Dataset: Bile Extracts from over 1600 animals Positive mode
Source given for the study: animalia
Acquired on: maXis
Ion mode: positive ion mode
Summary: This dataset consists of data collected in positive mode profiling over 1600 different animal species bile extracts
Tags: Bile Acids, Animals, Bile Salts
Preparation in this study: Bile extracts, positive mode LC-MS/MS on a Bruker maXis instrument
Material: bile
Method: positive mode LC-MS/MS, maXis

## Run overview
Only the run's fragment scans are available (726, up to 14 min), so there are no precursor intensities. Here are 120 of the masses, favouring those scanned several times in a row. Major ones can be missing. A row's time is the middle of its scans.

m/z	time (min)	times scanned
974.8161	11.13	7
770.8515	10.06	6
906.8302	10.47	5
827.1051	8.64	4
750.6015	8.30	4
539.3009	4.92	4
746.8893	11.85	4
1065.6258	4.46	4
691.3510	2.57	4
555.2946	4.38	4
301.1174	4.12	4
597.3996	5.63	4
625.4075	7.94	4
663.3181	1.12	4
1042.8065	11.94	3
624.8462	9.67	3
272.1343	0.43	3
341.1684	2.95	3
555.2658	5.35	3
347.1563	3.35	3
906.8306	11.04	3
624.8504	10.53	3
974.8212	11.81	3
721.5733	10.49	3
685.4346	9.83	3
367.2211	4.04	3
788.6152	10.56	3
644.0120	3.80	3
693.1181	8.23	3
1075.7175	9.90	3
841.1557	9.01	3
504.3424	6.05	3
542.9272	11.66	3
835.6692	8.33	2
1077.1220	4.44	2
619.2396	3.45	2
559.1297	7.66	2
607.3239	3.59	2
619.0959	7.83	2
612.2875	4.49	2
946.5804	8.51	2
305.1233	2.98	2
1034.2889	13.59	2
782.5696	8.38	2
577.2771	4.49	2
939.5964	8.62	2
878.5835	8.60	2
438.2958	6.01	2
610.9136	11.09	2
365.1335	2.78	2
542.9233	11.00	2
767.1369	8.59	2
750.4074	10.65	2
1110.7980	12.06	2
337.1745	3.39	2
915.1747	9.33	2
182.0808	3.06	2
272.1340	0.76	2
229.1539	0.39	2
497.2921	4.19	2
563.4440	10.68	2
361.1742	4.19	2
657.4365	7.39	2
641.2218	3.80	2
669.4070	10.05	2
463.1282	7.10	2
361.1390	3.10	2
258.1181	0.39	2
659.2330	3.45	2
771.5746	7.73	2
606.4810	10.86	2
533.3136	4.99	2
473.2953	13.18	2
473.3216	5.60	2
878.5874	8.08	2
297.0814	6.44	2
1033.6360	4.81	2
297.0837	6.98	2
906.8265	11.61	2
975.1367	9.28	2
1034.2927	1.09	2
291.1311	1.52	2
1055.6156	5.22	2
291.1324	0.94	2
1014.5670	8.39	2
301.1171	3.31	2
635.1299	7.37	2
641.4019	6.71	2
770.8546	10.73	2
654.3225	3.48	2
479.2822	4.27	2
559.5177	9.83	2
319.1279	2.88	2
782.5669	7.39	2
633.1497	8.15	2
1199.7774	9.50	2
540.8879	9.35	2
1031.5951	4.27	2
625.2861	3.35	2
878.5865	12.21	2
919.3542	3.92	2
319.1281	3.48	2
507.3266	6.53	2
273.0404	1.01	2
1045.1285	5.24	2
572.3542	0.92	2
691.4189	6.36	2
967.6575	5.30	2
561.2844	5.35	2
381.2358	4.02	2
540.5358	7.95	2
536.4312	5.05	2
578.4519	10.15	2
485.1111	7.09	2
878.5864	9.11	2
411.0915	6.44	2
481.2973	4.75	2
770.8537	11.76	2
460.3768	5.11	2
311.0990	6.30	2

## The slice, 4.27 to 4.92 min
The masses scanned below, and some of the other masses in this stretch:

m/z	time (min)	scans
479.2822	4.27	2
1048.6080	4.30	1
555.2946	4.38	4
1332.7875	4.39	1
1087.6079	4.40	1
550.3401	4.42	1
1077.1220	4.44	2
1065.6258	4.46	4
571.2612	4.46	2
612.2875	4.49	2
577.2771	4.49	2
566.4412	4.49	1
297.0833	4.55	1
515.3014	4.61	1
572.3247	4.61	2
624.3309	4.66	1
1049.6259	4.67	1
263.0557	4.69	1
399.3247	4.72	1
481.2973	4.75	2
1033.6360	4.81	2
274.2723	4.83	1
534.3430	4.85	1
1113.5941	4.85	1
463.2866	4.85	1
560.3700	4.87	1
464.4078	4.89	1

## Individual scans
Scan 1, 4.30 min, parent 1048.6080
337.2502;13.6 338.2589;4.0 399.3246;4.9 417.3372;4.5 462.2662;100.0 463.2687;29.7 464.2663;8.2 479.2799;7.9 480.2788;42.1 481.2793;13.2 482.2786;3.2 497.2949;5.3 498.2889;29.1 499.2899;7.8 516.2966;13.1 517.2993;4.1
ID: Ion formula probably C52H94N3O14S2+. This ion alone may not settle the call.
Peaks:
- 399.3246: C27H43O2+
- 338.2589: C22H32N3+

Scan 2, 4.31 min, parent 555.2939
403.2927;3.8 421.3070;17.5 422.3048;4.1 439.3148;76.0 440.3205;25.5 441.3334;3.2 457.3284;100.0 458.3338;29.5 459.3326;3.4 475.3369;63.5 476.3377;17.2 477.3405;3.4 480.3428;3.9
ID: Ion C27H48NaO8S+, likely [M+Na]+ of C27H48O8S; structure open. Class: Steroids and steroid derivatives.
Peaks:
- 475.3369: C27H48NaO5+
- 457.3284: C27H46NaO4+
- 421.3070: C24H46NaO2S+

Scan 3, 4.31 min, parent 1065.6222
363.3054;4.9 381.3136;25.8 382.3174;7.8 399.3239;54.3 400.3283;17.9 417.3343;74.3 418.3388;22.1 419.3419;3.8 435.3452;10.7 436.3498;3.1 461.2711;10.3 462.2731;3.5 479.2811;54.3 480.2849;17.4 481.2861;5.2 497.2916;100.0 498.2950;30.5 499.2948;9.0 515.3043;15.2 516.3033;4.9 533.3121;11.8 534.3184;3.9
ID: The ion is C54H97O16S2+. Class: Steroids and steroid derivatives.
Possible structures for C27H48O8S [2M+H]+ (probability):
- 5b-Cyprinol sulfate, CC(CCCC(CO)COS(=O)(=O)O)C1CCC2C3C(O)CC4CC(O)CCC4(C)C3CC(O)C12C (0.24)
- CC(CCCC(CO)COS(=O)(=O)O)C1CCC2C3C(O)CC4CC(O)CCC4(C)C3C(O)CC12C (0.07)
- CC(CCCC(C)(O)COS(=O)(=O)O)C1CCC2C3C(O)CC4CC(O)CCC4(C)C3CC(O)C12C (0.03)
- none of these (0.66)
Peaks:
- 435.3452: C27H47O4+
- 417.3343: C27H45O3+
- 399.3239: C27H43O2+
- 381.3136: C27H41O+

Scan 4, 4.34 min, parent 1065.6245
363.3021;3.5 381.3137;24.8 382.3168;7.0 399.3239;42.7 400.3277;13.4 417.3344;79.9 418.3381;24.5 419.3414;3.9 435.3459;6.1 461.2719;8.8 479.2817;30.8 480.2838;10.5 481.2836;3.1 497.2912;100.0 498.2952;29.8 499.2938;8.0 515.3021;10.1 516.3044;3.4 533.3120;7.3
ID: The ion is C54H97O16S2+. Class: Steroids and steroid derivatives.
Possible structures for C27H48O8S [2M+H]+ (probability):
- 5b-Cyprinol sulfate, CC(CCCC(CO)COS(=O)(=O)O)C1CCC2C3C(O)CC4CC(O)CCC4(C)C3CC(O)C12C (0.24)
- CC(CCCC(CO)COS(=O)(=O)O)C1CCC2C3C(O)CC4CC(O)CCC4(C)C3C(O)CC12C (0.07)
- CC(CCCC(C)(O)COS(=O)(=O)O)C1CCC2C3C(O)CC4CC(O)CCC4(C)C3CC(O)C12C (0.03)
- none of these (0.66)
Peaks:
- 435.3459: C27H47O4+
- 417.3344: C27H45O3+
- 399.3239: C27H43O2+
- 381.3137: C27H41O+

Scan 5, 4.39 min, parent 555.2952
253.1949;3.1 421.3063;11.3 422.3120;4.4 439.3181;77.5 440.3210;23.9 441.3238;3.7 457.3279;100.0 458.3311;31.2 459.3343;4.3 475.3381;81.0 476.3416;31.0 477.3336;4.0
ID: The ion is C27H48NaO8S+. Class: Steroids and steroid derivatives.
Peaks:
- 475.3381: C27H48NaO5+
- 457.3279: C27H46NaO4+
- 439.3181: C24H48NaO3S+

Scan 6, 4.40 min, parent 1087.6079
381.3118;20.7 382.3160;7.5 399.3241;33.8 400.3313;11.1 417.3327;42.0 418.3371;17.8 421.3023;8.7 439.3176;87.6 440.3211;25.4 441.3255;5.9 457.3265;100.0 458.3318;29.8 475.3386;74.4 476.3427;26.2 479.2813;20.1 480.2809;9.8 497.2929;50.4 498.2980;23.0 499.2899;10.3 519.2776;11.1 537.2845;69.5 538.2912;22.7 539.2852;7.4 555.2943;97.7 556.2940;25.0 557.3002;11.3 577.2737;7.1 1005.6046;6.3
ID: Comes out with scan 2, and the two masses fit one molecule, C27H48O8S, as [M+Na]+ there and [2M+Na]+ here. That would make the ion C54H96NaO16S2+.
Peaks:
- 457.3265: C27H46NaO4+

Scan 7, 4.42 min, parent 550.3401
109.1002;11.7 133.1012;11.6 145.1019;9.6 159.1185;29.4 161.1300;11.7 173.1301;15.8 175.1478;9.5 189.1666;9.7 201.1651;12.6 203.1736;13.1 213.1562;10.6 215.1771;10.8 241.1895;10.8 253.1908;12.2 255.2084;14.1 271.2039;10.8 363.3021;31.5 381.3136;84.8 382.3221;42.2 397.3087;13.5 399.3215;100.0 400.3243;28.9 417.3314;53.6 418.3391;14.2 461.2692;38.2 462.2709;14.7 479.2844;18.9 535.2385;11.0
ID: Appears at about the same time as scan 2, and the two masses fit one molecule, C27H48O8S, as [M+Na]+ there and [M+NH4]+ here. That would make the ion C27H52NO8S+.

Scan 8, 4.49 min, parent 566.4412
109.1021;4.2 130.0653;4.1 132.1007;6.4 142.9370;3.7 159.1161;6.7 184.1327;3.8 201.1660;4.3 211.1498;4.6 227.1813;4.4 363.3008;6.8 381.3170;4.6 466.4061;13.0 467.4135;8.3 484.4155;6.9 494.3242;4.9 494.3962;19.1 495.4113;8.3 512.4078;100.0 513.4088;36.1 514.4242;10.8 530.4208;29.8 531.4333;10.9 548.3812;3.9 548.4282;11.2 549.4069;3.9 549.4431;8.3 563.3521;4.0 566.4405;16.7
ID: Ion formula probably C33H60NO6+.
Peaks:
- 566.4405: precursor
- 548.4282: C33H58NO5+
- 530.4208: C33H56NO4+
- 512.4078: C33H54NO3+
- 494.3962: C33H52NO2+
- 484.4155: C32H54NO2+
- 466.4061: C32H52NO+
- 159.1161: C12H15+
- 132.1007: C6H14NO2+
- 130.0653: C9H8N+
- 109.1021: C8H13+

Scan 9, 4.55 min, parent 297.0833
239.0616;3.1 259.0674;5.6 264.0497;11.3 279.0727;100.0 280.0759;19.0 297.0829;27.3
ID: Level 2: Flunixin | C14H11F3N2O2 | [M+H]+ | Cc1c(Nc2ncccc2C(=O)O)cccc1C(F)(F)F. Class: Benzenoids > Benzene and substituted derivatives.
Peaks:
- 297.0829: precursor
- 279.0727: C14H10F3N2O+
- 239.0616: C11H9F2N2O2+

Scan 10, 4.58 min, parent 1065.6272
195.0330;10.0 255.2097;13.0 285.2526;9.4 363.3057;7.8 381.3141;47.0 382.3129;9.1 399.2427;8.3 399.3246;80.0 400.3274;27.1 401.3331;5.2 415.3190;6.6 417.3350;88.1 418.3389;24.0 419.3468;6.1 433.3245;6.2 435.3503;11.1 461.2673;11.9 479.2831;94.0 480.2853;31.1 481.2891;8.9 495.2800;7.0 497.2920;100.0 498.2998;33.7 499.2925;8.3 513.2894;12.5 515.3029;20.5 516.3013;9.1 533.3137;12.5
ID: The ion is C54H97O16S2+. Class: Steroids and steroid derivatives.
Possible structures for C27H48O8S [2M+H]+ (probability):
- 5b-Cyprinol sulfate, CC(CCCC(CO)COS(=O)(=O)O)C1CCC2C3C(O)CC4CC(O)CCC4(C)C3CC(O)C12C (0.24)
- CC(CCCC(CO)COS(=O)(=O)O)C1CCC2C3C(O)CC4CC(O)CCC4(C)C3C(O)CC12C (0.07)
- CC(CCCC(C)(O)COS(=O)(=O)O)C1CCC2C3C(O)CC4CC(O)CCC4(C)C3CC(O)C12C (0.03)
- none of these (0.66)
Peaks:
- 461.2673: C30H37O4+
- 435.3503: C24H51O4S+
- 417.3350: C27H45O3+
- 415.3190: C27H43O3+
- 399.3246: C27H43O2+
- 399.2427: C18H39O7S+
- 381.3141: C27H41O+
- 255.2097: C19H27+
- 195.0330: C6H11O5S+

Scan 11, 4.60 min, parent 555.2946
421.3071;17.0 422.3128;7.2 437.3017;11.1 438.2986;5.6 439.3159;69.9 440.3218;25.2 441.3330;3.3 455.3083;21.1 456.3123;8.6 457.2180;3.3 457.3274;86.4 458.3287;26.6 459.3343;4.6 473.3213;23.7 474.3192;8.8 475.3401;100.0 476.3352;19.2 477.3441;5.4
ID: Ion C27H48NaO8S+, likely [M+Na]+ of C27H48O8S; structure open. Class: Steroids and steroid derivatives.
Peaks:
- 475.3401: C27H48NaO5+
- 473.3213: C27H46NaO5+
- 457.3274: C27H46NaO4+
- 437.3017: C24H46NaO3S+
- 421.3071: C24H46NaO2S+

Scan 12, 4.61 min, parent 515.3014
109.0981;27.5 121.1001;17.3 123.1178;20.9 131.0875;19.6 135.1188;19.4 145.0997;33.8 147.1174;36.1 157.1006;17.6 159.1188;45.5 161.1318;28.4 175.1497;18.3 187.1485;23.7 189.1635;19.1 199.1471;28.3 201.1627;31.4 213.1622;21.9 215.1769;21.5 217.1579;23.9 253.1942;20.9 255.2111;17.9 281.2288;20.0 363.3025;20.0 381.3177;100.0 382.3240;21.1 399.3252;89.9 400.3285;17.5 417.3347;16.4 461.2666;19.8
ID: The ion is C27H47O7S+. Class: Steroids and steroid derivatives.
Peaks:
- 417.3347: C27H45O3+
- 399.3252: C24H47O2S+
- 381.3177: C24H45OS+
- 281.2288: C18H33S+
- 255.2111: C19H27+
- 253.1942: C19H25+
- 217.1579: C15H21O+
- 213.1622: C16H21+
- 201.1627: C15H21+
- 199.1471: C15H19+
- 189.1635: C14H21+
- 187.1485: C14H19+
- 161.1318: C12H17+
- 159.1188: C9H19S+
- 157.1006: C12H13+
- 147.1174: C11H15+
- 145.0997: C11H13+
- 131.0875: C7H15S+
- 123.1178: C9H15+
- 121.1001: C9H13+

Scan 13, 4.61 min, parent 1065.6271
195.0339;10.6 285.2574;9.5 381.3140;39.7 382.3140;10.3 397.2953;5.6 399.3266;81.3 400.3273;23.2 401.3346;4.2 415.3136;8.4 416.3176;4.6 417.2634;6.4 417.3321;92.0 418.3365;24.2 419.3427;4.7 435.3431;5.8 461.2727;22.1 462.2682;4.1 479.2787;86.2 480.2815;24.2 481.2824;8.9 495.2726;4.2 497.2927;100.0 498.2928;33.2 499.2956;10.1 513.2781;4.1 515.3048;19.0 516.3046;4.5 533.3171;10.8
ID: The ion is C54H97O16S2+. Class: Steroids and steroid derivatives.
Possible structures for C27H48O8S [2M+H]+ (probability):
- 5b-Cyprinol sulfate, CC(CCCC(CO)COS(=O)(=O)O)C1CCC2C3C(O)CC4CC(O)CCC4(C)C3CC(O)C12C (0.24)
- CC(CCCC(CO)COS(=O)(=O)O)C1CCC2C3C(O)CC4CC(O)CCC4(C)C3C(O)CC12C (0.07)
- CC(CCCC(C)(O)COS(=O)(=O)O)C1CCC2C3C(O)CC4CC(O)CCC4(C)C3CC(O)C12C (0.03)
- none of these (0.66)
Peaks:
- 435.3431: C27H47O4+
- 381.3140: C27H41O+
- 285.2574: C21H33+

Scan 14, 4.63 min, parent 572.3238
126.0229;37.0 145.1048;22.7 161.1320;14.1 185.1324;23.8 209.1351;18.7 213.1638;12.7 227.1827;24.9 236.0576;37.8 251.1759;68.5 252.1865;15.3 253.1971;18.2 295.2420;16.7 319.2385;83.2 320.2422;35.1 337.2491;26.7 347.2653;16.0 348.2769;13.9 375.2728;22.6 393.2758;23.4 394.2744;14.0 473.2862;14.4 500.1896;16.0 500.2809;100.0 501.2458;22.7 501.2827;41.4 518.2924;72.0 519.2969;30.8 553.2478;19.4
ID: The ion is C29H50NO8S+. Class: Steroids and steroid derivatives.
Peaks:
- 518.2924: C29H44NO5S+
- 500.2809: C29H42NO4S+
- 473.2862: C28H41O6+
- 393.2758: C27H37O2+
- 295.2420: C22H31+
- 253.1971: C16H29S+
- 236.0576: C8H14NO5S+
- 227.1827: C14H27S+
- 213.1638: C16H21+
- 209.1351: C13H21S+
- 185.1324: C14H17+
- 161.1320: C12H17+
- 145.1048: C8H17S+
- 126.0229: C2H8NO3S+

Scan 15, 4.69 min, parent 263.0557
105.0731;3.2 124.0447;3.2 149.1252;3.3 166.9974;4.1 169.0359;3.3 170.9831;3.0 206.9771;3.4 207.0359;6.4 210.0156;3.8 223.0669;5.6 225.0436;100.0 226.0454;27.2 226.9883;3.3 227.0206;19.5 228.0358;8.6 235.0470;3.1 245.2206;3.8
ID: Reads as siloxane background ion.

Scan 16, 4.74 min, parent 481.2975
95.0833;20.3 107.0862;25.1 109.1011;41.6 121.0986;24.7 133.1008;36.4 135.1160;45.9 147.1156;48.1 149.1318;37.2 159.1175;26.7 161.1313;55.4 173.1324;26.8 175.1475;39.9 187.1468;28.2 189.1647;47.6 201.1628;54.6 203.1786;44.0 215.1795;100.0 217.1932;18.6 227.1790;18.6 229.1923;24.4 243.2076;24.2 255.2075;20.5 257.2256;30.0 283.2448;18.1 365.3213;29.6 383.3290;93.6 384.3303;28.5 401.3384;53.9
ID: Ion formula probably C27H45O5S+. Class: Steroids and steroid derivatives.
Peaks:
- 401.3384: C27H45O2+
- 383.3290: C27H43O+
- 365.3213: C24H45S+
- 283.2448: C18H35S+
- 257.2256: C19H29+
- 227.1790: C17H23+
- 217.1932: C16H25+
- 215.1795: C16H23+
- 203.1786: C15H23+
- 201.1628: C15H21+
- 189.1647: C14H21+
- 187.1468: C14H19+
- 175.1475: C13H19+
- 173.1324: C13H17+
- 161.1313: C12H17+
- 159.1175: C12H15+
- 149.1318: C11H17+
- 147.1156: C11H15+
- 135.1160: C10H15+
- 133.1008: C10H13+
- 109.1011: C8H13+
- 107.0862: C8H11+

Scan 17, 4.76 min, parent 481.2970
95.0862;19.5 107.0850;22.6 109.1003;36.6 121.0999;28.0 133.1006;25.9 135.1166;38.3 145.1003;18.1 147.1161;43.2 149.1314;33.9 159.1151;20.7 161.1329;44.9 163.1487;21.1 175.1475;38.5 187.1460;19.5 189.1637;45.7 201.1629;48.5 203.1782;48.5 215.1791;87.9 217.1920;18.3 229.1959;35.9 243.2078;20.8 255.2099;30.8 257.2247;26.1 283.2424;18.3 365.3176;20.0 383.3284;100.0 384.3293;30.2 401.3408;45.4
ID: Ion formula probably C27H45O5S+. Class: Steroids and steroid derivatives.
Peaks:
- 401.3408: C27H45O2+
- 383.3284: C27H43O+
- 283.2424: C21H31+
- 257.2247: C19H29+
- 255.2099: C19H27+
- 229.1959: C17H25+
- 215.1791: C16H23+
- 203.1782: C15H23+
- 201.1629: C15H21+
- 189.1637: C14H21+
- 175.1475: C13H19+
- 163.1487: C12H19+
- 161.1329: C12H17+
- 149.1314: C11H17+
- 147.1161: C11H15+
- 145.1003: C11H13+
- 135.1166: C10H15+
- 133.1006: C10H13+
- 121.0999: C9H13+
- 109.1003: C8H13+
- 107.0850: C8H11+
- 95.0862: C7H11+

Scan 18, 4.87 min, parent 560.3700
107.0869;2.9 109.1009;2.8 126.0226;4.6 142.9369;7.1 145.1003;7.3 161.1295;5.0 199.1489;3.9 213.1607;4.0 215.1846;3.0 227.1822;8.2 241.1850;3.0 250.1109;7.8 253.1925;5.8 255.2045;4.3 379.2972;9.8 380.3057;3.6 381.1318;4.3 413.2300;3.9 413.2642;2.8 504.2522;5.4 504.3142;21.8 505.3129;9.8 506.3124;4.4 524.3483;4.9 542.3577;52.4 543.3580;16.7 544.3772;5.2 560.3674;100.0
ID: Losses from the precursor: H2O to 542.3577. Fragments with one fitting formula: 109.1009 C8H13+. Formula: undetermined. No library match.

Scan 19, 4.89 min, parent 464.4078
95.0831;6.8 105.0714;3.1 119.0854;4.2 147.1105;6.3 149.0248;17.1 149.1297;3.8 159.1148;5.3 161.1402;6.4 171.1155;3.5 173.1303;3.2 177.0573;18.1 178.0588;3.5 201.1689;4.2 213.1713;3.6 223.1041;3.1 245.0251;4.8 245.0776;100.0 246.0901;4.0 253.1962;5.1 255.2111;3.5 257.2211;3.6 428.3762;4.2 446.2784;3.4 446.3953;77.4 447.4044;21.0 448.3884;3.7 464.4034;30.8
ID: Ion formula probably C29H54NO3+.

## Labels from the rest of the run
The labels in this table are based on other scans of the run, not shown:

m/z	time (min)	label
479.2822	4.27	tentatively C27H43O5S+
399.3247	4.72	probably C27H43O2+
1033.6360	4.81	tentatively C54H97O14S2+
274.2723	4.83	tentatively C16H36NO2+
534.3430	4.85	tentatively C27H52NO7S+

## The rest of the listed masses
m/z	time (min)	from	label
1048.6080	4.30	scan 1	tentatively C52H94N3O14S2+
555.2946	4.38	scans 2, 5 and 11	probably C27H48O8S [M+Na]+
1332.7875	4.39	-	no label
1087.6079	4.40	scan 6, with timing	probably [2M+Na]+ of the molecule that gives 555.2946 (C27H48O8S)
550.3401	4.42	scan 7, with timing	probably [M+NH4]+ of the molecule that gives 555.2946 (C27H48O8S)
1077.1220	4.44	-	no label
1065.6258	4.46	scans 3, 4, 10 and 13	C54H97O16S2+
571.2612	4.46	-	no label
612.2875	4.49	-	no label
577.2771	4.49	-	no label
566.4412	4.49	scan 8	tentatively C33H60NO6+
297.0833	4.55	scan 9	putatively Flunixin, C14H11F3N2O2 [M+H]+
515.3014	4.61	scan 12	C27H47O7S+
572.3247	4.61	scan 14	C29H50NO8S+
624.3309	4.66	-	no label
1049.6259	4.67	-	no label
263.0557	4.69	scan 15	probably a siloxane background ion
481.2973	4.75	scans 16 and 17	tentatively C27H45O5S+
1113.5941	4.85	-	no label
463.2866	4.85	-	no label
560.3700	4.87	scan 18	no label
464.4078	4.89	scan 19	tentatively C29H54NO3+

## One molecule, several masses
- At 4.38 min, 3 masses probably come from one molecule, C27H48O8S: 555.2946 [M+Na]+, 550.3401 [M+NH4]+ and 1087.6079 [2M+Na]+.